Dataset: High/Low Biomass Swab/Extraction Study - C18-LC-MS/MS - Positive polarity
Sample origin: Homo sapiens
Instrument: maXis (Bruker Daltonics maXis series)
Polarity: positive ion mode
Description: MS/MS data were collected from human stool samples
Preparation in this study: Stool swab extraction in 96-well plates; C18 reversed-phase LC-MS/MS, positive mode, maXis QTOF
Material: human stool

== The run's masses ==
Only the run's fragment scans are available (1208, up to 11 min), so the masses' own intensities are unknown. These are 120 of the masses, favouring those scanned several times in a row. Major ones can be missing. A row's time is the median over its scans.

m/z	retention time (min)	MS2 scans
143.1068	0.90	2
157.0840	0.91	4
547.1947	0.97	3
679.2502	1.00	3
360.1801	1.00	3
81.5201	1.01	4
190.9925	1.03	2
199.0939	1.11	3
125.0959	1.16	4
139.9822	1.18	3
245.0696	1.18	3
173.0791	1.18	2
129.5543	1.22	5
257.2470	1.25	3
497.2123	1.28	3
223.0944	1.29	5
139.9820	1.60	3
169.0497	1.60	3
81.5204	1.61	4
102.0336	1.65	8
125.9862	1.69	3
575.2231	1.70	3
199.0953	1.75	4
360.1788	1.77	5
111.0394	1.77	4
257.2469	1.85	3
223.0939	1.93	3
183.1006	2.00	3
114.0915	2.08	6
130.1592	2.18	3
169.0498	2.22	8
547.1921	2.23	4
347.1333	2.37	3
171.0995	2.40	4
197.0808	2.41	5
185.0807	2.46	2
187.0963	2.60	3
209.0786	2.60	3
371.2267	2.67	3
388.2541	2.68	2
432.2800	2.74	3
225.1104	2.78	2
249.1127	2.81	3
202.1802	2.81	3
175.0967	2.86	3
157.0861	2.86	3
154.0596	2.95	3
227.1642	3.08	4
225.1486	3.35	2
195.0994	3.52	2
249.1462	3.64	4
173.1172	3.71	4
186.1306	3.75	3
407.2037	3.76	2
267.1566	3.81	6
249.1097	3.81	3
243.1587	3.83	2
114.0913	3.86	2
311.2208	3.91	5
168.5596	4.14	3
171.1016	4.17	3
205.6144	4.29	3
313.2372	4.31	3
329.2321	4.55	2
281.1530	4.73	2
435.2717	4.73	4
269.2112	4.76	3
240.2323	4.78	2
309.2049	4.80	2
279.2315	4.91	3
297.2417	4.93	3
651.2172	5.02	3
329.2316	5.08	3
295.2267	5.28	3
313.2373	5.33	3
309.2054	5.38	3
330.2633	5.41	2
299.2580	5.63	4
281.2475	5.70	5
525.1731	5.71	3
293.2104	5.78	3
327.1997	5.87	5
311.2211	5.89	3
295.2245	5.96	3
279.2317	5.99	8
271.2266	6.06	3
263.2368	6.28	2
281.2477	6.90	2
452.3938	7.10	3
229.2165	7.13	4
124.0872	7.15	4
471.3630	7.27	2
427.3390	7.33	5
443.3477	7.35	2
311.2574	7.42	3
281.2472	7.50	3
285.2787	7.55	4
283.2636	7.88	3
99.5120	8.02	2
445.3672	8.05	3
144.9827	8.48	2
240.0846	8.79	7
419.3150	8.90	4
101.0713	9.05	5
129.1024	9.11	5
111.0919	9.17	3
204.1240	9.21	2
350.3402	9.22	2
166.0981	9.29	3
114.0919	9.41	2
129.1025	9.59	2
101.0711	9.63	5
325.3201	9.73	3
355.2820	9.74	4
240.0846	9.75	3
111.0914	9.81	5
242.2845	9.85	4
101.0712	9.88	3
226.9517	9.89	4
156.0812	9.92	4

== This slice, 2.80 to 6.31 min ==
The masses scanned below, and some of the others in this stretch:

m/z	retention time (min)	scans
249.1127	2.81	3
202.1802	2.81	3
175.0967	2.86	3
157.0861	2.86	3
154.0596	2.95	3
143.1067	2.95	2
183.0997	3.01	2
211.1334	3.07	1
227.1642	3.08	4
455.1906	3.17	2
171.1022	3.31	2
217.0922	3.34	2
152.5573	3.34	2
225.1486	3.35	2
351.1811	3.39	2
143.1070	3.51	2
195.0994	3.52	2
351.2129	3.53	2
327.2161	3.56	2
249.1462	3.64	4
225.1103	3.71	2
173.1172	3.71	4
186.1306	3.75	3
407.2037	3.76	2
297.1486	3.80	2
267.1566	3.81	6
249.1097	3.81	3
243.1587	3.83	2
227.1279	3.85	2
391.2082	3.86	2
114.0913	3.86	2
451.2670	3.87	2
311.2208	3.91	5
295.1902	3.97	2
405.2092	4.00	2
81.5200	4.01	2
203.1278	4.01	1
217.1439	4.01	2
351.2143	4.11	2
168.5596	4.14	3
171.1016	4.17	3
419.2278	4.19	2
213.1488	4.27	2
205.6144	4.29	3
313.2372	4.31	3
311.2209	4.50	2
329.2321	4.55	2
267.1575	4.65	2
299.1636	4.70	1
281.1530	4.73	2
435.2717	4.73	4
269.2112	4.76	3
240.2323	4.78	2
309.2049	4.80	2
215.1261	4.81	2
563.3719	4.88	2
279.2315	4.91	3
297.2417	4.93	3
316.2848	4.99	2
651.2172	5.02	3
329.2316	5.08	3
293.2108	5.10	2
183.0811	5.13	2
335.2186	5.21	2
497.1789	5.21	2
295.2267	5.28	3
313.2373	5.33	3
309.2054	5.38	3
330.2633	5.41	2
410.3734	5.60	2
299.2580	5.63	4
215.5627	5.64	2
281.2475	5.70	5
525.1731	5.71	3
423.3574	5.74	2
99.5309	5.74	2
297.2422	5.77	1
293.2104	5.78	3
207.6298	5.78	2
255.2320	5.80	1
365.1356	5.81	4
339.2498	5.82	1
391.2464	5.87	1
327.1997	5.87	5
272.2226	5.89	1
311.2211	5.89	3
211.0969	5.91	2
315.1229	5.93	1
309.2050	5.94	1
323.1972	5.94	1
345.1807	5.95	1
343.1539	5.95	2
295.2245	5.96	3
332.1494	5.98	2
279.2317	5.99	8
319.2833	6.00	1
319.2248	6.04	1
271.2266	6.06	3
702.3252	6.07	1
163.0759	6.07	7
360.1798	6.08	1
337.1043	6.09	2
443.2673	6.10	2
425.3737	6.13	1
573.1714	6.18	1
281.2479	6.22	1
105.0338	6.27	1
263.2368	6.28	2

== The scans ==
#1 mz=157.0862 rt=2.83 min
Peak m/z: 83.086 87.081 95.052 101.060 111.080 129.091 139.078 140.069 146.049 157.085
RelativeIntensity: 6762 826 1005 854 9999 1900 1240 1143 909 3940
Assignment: The ion is C8H13O3+. This scan alone may not settle the call.
Annotated peaks: m/z 83.086 C6H11+ (C2H2O3 lost) | m/z 87.081 C5H11O+ (C3H2O2 lost) | m/z 101.060 C5H9O2+ (C3H4O lost) | m/z 111.080 C7H11O+ (CH2O2 lost) | m/z 129.091 C7H13O2+ (CO lost) | m/z 157.085 C8H13O3+ (precursor)

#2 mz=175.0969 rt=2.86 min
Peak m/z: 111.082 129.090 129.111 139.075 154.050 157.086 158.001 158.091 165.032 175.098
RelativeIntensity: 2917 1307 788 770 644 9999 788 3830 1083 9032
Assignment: Likely Suberic acid, O=C(O)CCCCCCC(=O)O (C8H14O4, [M+H]+). Class: Fatty Acyls. This scan alone may not settle the call.
Annotated peaks: m/z 111.082 C7H11O+ (CH2O2 + H2O lost) | m/z 129.090 C7H13O2+ (CH2O2 lost) | m/z 139.075 C8H11O2+ (2 H2O lost) | m/z 157.086 C8H13O3+ (H2O lost) | m/z 175.098 C8H15O4+ (precursor)
Structure candidates for C8H14O4 [M+H]+, most likely first: Suberic acid, O=C(O)CCCCCCC(=O)O: 0.73 | other: 0.27

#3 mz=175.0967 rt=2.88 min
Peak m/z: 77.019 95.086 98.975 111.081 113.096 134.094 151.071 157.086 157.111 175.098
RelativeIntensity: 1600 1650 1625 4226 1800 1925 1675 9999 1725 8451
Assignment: The ion is C8H15O4+.

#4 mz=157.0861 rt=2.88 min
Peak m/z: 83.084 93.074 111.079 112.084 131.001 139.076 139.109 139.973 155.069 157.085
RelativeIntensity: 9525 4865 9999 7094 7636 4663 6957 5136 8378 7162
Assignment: Comes out with scan 2, and together they fit one molecule, C8H14O4, as [M+H]+ there and [M+H-H2O]+ here. So this ion is probably C8H13O3+.

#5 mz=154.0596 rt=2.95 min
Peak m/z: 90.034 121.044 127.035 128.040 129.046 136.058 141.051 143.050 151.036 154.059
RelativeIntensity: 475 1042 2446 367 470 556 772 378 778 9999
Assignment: No confident formula. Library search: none.

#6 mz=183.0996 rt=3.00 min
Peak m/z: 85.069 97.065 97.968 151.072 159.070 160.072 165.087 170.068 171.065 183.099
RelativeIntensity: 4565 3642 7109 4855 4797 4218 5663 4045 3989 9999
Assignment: The ion is C8H16NaO3+. Another ion of the same compound would help confirm this. Much of the strong signal is not assigned to this ion.

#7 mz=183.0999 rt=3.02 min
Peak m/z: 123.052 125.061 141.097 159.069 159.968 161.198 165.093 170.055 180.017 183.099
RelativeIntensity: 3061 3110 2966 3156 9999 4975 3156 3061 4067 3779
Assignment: Tentative composition C8H16NaO3+. Another ion of the same compound would help confirm this. Much of the strong signal is not assigned to this ion.

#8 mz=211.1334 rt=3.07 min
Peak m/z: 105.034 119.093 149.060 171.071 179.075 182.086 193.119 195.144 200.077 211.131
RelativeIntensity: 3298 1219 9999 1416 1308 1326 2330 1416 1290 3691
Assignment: The ion is C12H19O3+.

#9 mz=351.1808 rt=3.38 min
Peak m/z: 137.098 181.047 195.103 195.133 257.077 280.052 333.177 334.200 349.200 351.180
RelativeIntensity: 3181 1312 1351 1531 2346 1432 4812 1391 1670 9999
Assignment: By mass alone: 137.098 C9H13O+. No confident formula. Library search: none.

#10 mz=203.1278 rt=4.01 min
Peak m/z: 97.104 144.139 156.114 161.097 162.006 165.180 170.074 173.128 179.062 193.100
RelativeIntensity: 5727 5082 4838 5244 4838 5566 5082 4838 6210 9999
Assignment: No confident formula. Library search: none.

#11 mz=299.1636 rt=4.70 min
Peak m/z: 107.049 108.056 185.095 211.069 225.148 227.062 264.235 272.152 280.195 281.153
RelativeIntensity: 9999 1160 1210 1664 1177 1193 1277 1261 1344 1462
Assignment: The ion is C19H23O3+. This scan alone may not settle the call. Much of the strong signal is not assigned to this ion.

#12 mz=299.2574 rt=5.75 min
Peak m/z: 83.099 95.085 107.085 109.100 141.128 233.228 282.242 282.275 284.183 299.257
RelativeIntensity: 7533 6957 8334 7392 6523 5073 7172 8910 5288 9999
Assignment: The ion is C18H35O3+. This scan alone may not settle the call. Much of the strong signal is not assigned to this ion.

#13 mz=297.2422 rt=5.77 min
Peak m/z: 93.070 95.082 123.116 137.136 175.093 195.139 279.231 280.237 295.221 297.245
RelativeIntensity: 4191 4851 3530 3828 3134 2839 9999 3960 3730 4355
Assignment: The ion is C18H33O3+. Much of the strong signal is not assigned to this ion.

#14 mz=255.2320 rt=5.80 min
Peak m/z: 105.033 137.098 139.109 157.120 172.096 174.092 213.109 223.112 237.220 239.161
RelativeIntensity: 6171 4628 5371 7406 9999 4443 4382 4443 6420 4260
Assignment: Tentative composition C16H31O2+. Much of the strong signal is not assigned to this ion.

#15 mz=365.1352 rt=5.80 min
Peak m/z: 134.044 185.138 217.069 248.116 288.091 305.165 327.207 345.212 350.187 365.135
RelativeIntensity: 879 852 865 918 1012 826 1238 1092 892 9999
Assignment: Tentative composition C20H22NaO5+. Another ion of the same compound would help confirm this.

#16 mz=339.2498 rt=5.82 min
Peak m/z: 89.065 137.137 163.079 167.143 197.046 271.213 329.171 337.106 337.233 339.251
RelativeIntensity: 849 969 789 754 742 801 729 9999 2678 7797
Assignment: Tentative composition C18H36NaO4+. Another ion of the same compound would help confirm this.

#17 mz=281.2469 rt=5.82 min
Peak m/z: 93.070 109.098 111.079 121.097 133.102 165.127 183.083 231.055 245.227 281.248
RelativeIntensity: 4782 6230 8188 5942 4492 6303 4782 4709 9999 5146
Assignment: Tentative composition C18H33O2+. Much of the strong signal is not assigned to this ion.

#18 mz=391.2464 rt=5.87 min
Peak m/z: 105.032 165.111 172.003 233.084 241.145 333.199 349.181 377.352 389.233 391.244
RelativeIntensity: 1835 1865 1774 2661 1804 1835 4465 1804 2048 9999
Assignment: Tentative composition C21H36NaO5+. Another ion of the same compound would help confirm this. Much of the strong signal is not assigned to this ion.

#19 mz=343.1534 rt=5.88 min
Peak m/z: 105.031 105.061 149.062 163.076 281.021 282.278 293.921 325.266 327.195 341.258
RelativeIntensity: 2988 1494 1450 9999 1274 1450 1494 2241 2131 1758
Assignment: The ion is C20H23O5+. This scan alone may not settle the call. Much of the strong signal is not assigned to this ion.

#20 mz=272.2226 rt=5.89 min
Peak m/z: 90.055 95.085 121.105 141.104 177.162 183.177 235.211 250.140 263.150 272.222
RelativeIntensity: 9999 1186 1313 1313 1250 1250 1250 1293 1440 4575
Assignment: The ion is C15H30NO3+.

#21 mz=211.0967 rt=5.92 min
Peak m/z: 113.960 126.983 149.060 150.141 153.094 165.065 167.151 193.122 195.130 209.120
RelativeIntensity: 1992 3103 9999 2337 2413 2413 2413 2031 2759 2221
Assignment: Tentative composition C11H15O4+. Much of the strong signal is not assigned to this ion.

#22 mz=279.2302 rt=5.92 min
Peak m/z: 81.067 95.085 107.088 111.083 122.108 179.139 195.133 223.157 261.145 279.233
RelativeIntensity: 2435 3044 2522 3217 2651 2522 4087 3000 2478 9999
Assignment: The ion is C18H31O2+. This scan alone may not settle the call. Much of the strong signal is not assigned to this ion.

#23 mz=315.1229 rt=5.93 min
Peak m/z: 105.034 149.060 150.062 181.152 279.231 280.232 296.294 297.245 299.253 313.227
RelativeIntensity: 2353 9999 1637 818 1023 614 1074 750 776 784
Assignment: Tentatively Diethylene glycol dibenzoate, O=C(OCCOCCOC(=O)c1ccccc1)c1ccccc1 (C18H18O5, [M+H]+).
Annotated peaks: m/z 105.034 C7H5O+ | m/z 149.060 C9H9O2+
Structure candidates for C18H18O5 [M+H]+, most likely first: Diethylene glycol dibenzoate, O=C(OCCOCCOC(=O)c1ccccc1)c1ccccc1: 0.63 | other: 0.37

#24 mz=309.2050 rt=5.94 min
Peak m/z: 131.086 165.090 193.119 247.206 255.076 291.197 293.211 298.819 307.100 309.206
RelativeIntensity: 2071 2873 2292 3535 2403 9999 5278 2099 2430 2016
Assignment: Tentative composition C18H29O4+. This scan alone may not settle the call. Much of the strong signal is not assigned to this ion.

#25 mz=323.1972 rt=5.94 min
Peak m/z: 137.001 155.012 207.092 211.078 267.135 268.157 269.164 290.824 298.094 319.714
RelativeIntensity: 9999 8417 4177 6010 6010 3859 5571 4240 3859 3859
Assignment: Tentative composition C15H32O5P+. This scan alone may not settle the call. Much of the strong signal is not assigned to this ion.

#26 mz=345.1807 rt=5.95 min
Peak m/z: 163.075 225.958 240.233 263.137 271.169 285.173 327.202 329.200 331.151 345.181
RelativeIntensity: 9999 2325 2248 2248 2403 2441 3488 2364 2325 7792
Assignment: Tentative composition C15H31NaO5P+. Another ion of the same compound would help confirm this. Much of the strong signal is not assigned to this ion.

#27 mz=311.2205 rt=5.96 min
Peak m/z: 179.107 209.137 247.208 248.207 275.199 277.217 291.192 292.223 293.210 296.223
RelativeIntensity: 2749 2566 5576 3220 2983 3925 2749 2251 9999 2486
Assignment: Tentative composition C18H31O4+. Much of the strong signal is not assigned to this ion.

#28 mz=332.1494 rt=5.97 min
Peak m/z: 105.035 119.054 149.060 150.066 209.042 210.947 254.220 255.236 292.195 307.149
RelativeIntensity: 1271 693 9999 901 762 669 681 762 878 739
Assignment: Tentative composition C18H22NO5+.
Annotated peaks: m/z 105.035 C7H5O+ | m/z 149.060 C9H9O2+

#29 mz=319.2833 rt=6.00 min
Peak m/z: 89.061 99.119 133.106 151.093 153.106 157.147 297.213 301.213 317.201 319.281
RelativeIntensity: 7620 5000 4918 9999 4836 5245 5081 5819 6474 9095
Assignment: Tentative composition C18H39O4+. This scan alone may not settle the call. Much of the strong signal is not assigned to this ion.

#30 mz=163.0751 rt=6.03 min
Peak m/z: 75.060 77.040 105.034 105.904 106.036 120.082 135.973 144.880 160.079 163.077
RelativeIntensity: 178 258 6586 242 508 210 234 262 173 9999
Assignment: Tentative composition C10H11O2+. This scan alone may not settle the call.
Annotated peaks: m/z 105.034 C7H5O+ (C3H6O lost) | m/z 163.077 C10H11O2+ (precursor)
Structure candidates for C10H10O2 [M+H]+, most likely first: Allyl benzoate, C=CCOC(=O)c1ccccc1: 0.35 | Benzoylacetone, CC(=O)CC(=O)c1ccccc1: 0.12 | other: 0.53

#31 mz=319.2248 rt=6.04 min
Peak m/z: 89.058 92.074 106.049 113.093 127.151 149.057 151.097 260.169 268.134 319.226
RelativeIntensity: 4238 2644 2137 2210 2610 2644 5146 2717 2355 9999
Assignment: The ion is C18H32NaO3+. Another ion of the same compound would help confirm this. Much of the strong signal is not assigned to this ion.

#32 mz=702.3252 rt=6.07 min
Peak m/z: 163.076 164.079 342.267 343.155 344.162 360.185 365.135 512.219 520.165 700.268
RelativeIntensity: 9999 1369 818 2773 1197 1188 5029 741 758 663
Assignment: Tentatively Di(propylene glycol) dibenzoate, CC(COCC(C)OC(=O)c1ccccc1)OC(=O)c1ccccc1 (C20H22O5, [2M+NH4]+). Class: Benzene and substituted derivatives. Another ion of the same compound would help confirm this.
Annotated peaks: m/z 163.076 C10H11O2+ | m/z 342.267 C19H36NO4+ | m/z 343.155 C20H23O5+ | m/z 360.185 C13H30NO10+ | m/z 520.165 C28H26NO9+

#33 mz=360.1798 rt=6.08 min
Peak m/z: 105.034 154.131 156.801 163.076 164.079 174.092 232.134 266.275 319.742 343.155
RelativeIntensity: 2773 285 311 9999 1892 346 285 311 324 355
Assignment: Elutes with scan 32, and the two masses fit one molecule, C20H22O5, as [2M+NH4]+ there and [M+NH4]+ here. That would make the ion C20H26NO5+.
Annotated peaks: m/z 105.034 C7H5O+ | m/z 163.076 C10H11O2+

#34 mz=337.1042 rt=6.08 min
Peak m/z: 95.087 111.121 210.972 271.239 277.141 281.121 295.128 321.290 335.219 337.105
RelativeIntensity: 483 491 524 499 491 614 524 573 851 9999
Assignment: Tentative composition C18H18NaO5+. Another ion of the same compound would help confirm this.

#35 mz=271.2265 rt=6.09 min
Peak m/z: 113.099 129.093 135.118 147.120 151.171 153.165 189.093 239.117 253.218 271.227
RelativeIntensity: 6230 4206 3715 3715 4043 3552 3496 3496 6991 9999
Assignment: Tentative composition C16H31O3+. Much of the strong signal is not assigned to this ion.

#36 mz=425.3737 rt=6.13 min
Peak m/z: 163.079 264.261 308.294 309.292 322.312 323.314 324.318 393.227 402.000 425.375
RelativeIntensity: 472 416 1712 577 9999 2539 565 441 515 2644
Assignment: Tentative composition C25H49N2O3+.
Annotated peaks: m/z 308.294 C20H38NO+ | m/z 309.292 C19H37N2O+ | m/z 322.312 C21H40NO+ | m/z 425.375 C25H49N2O3+ (precursor)
Structure candidates, most likely first: CCCCCCCCC=CCCCCCCCC(=O)NCCC[N+](C)(C)CC(=O)[O-] as [M+H]+: 0.45 | CCCCCCCCC=CCCCCCCCC(=O)NCCC[N+](C)(C)CC(=O)O as [M]+: 0.04 | other: 0.51

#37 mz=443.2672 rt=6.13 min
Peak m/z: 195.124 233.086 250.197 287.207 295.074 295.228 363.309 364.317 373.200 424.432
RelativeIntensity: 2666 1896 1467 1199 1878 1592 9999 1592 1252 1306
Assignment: The ion is C20H43O8S+. This scan alone may not settle the call.

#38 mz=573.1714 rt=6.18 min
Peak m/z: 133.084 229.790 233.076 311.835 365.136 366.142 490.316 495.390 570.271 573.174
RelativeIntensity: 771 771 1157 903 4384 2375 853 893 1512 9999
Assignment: The ion is C30H30NaO10+. Another ion of the same compound would help confirm this.

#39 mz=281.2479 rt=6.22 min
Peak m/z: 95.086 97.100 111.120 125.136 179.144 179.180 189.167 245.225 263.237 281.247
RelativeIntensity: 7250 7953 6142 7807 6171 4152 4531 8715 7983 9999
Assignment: A weak lead: FA 18:2, C18H32O2, [M+H]+.
Annotated peaks: m/z 95.086 C7H11+ | m/z 97.100 C7H13+ | m/z 179.144 C12H19O+ | m/z 179.180 C13H23+ | m/z 245.225 C18H29+ (2 H2O lost) | m/z 263.237 C18H31O+ (H2O lost) | m/z 281.247 C18H33O2+ (precursor)

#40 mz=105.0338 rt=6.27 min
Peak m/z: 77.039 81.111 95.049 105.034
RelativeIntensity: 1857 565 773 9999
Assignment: Likely formula C7H4O ([M+H]+, ion C7H5O+).
Annotated peaks: m/z 77.039 C6H5+ (CO lost) | m/z 105.034 C7H5O+ (precursor)
Structure candidates for C7H4O [M+H]+, most likely first: bicyclo[3.1.0]hexa-1,3,5-triene-2-carbaldehyde, O=Cc1ccc2cc1-2: 0.09 | bicyclo[2.2.1]hepta-1(6),3,5-trien-2-one, O=C1C=C2C=C=C1C2: 0.09 | bicyclo[3.2.0]hepta-1,4,6-trien-3-one, O=c1cc2ccc-2c1: 0.08 | bicyclo[2.2.1]hepta-1,3,5-trien-7-one, O=C1C2=CC=C1C=C2: 0.04 | other: 0.70

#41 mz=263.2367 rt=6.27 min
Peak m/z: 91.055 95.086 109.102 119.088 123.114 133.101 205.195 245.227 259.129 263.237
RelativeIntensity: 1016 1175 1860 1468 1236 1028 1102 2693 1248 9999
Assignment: The ion is C18H31O+.

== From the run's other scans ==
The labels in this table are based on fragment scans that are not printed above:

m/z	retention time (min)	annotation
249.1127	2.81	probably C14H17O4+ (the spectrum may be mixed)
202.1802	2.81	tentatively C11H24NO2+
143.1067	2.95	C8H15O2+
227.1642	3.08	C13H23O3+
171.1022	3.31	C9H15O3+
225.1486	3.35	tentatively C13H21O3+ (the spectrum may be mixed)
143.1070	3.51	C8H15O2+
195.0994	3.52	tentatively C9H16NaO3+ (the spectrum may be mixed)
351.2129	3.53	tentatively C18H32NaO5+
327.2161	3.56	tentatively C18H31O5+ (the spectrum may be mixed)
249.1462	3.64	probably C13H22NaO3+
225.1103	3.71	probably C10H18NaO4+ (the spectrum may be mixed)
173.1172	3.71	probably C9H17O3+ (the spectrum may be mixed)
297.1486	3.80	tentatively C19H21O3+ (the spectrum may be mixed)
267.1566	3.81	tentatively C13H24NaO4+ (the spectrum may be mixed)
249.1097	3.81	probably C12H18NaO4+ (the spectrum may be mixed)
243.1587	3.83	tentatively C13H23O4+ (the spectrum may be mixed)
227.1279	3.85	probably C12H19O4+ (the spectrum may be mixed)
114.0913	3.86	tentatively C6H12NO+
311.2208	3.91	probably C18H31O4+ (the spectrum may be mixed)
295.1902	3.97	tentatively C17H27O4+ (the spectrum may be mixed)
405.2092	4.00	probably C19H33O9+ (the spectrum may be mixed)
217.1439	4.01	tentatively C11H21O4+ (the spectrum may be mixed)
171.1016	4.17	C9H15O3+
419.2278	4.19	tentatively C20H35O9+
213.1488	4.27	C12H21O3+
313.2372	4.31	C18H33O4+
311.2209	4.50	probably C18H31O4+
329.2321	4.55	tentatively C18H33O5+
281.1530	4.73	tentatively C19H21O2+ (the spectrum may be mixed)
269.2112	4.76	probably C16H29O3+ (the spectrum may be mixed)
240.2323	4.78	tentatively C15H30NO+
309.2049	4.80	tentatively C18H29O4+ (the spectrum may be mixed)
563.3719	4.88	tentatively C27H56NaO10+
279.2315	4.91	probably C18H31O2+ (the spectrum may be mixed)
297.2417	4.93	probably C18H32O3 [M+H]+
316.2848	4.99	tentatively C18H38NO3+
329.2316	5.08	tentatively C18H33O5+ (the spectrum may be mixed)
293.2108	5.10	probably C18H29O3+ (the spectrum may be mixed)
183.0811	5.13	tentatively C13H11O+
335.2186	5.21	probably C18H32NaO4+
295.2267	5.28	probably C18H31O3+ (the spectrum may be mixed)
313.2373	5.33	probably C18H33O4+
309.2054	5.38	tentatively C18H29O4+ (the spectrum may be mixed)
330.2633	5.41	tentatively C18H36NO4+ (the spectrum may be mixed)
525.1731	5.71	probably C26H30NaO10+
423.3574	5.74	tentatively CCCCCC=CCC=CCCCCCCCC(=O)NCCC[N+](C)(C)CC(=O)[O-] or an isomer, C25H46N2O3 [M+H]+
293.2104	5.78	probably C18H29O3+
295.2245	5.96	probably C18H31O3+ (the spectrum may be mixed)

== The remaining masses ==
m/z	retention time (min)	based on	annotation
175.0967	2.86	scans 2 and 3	likely Suberic acid, C8H14O4 [M+H]+
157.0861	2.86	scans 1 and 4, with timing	probably [M+H-H2O]+ of the molecule that gives 175.0967 (likely Suberic acid)
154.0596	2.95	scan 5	unassigned
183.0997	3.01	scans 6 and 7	probably C8H16NaO3+ (the spectrum may be mixed)
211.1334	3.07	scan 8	probably C12H19O3+
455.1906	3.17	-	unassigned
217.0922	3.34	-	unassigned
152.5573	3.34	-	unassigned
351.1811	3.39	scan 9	unassigned
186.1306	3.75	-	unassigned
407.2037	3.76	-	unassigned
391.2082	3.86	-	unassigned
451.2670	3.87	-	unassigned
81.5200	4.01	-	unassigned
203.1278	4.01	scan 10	unassigned
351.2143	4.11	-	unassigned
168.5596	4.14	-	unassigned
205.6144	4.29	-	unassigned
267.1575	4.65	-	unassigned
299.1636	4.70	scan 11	probably C19H23O3+ (the spectrum may be mixed)
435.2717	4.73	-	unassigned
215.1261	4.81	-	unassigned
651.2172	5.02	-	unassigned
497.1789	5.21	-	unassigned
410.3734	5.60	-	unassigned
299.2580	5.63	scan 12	probably C18H35O3+ (the spectrum may be mixed)
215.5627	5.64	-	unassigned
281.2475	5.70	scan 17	tentatively C18H33O2+ (the spectrum may be mixed)
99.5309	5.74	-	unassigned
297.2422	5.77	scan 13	probably C18H33O3+ (the spectrum may be mixed)
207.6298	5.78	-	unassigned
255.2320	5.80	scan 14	tentatively C16H31O2+ (the spectrum may be mixed)
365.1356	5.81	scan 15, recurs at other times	tentatively C20H22NaO5+ (perhaps background, or a peak's tail)
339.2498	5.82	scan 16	tentatively C18H36NaO4+
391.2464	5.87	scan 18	tentatively C21H36NaO5+ (the spectrum may be mixed)
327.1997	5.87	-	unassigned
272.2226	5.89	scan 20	probably C15H30NO3+
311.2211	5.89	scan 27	tentatively C18H31O4+ (the spectrum may be mixed)
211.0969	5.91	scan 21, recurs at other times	tentatively C11H15O4+ (the spectrum may be mixed) (perhaps background, or a peak's tail)
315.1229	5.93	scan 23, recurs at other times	tentatively Diethylene glycol dibenzoate, C18H18O5 [M+H]+, usually a lab contaminant (perhaps background, or a peak's tail)
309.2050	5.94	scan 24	tentatively C18H29O4+ (the spectrum may be mixed)
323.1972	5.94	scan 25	tentatively C15H32O5P+ (the spectrum may be mixed)
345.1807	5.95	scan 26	tentatively C15H31NaO5P+ (the spectrum may be mixed)
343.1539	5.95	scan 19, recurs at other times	probably C20H23O5+ (the spectrum may be mixed) (perhaps background, or a peak's tail)
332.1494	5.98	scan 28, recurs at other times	tentatively C18H22NO5+ (perhaps background, or a peak's tail)
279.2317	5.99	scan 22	probably C18H31O2+ (the spectrum may be mixed)
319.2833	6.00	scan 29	tentatively C18H39O4+ (the spectrum may be mixed)
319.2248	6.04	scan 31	probably C18H32NaO3+ (the spectrum may be mixed)
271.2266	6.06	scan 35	tentatively C16H31O3+ (the spectrum may be mixed)
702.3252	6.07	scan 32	tentatively Di(propylene glycol) dibenzoate, C20H22O5 [2M+NH4]+, usually a lab contaminant
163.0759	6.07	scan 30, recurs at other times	tentatively C10H11O2+ (perhaps background, or a peak's tail)
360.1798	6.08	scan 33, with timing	probably [M+NH4]+ of the molecule that gives 702.3252 (tentatively Di(propylene glycol) dibenzoate), usually a lab contaminant
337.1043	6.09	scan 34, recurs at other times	tentatively C18H18NaO5+ (perhaps background, or a peak's tail)
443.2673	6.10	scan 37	probably C20H43O8S+
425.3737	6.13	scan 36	tentatively C25H49N2O3+
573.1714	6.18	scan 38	probably C30H30NaO10+
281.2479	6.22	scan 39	tentatively FA 18:2, C18H32O2 [M+H]+
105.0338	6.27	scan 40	probably C7H4O [M+H]+
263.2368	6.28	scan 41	probably C18H31O+

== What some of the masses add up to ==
- At 2.86 min, 2 masses probably come from one molecule, likely Suberic acid (C8H14O4): 175.0967 [M+H]+ and 157.0861 [M+H-H2O]+.
- At 6.07 min, 2 masses probably come from one molecule, tentatively Di(propylene glycol) dibenzoate (C20H22O5), usually a lab contaminant: 702.3252 [2M+NH4]+ and 360.1798 [M+NH4]+.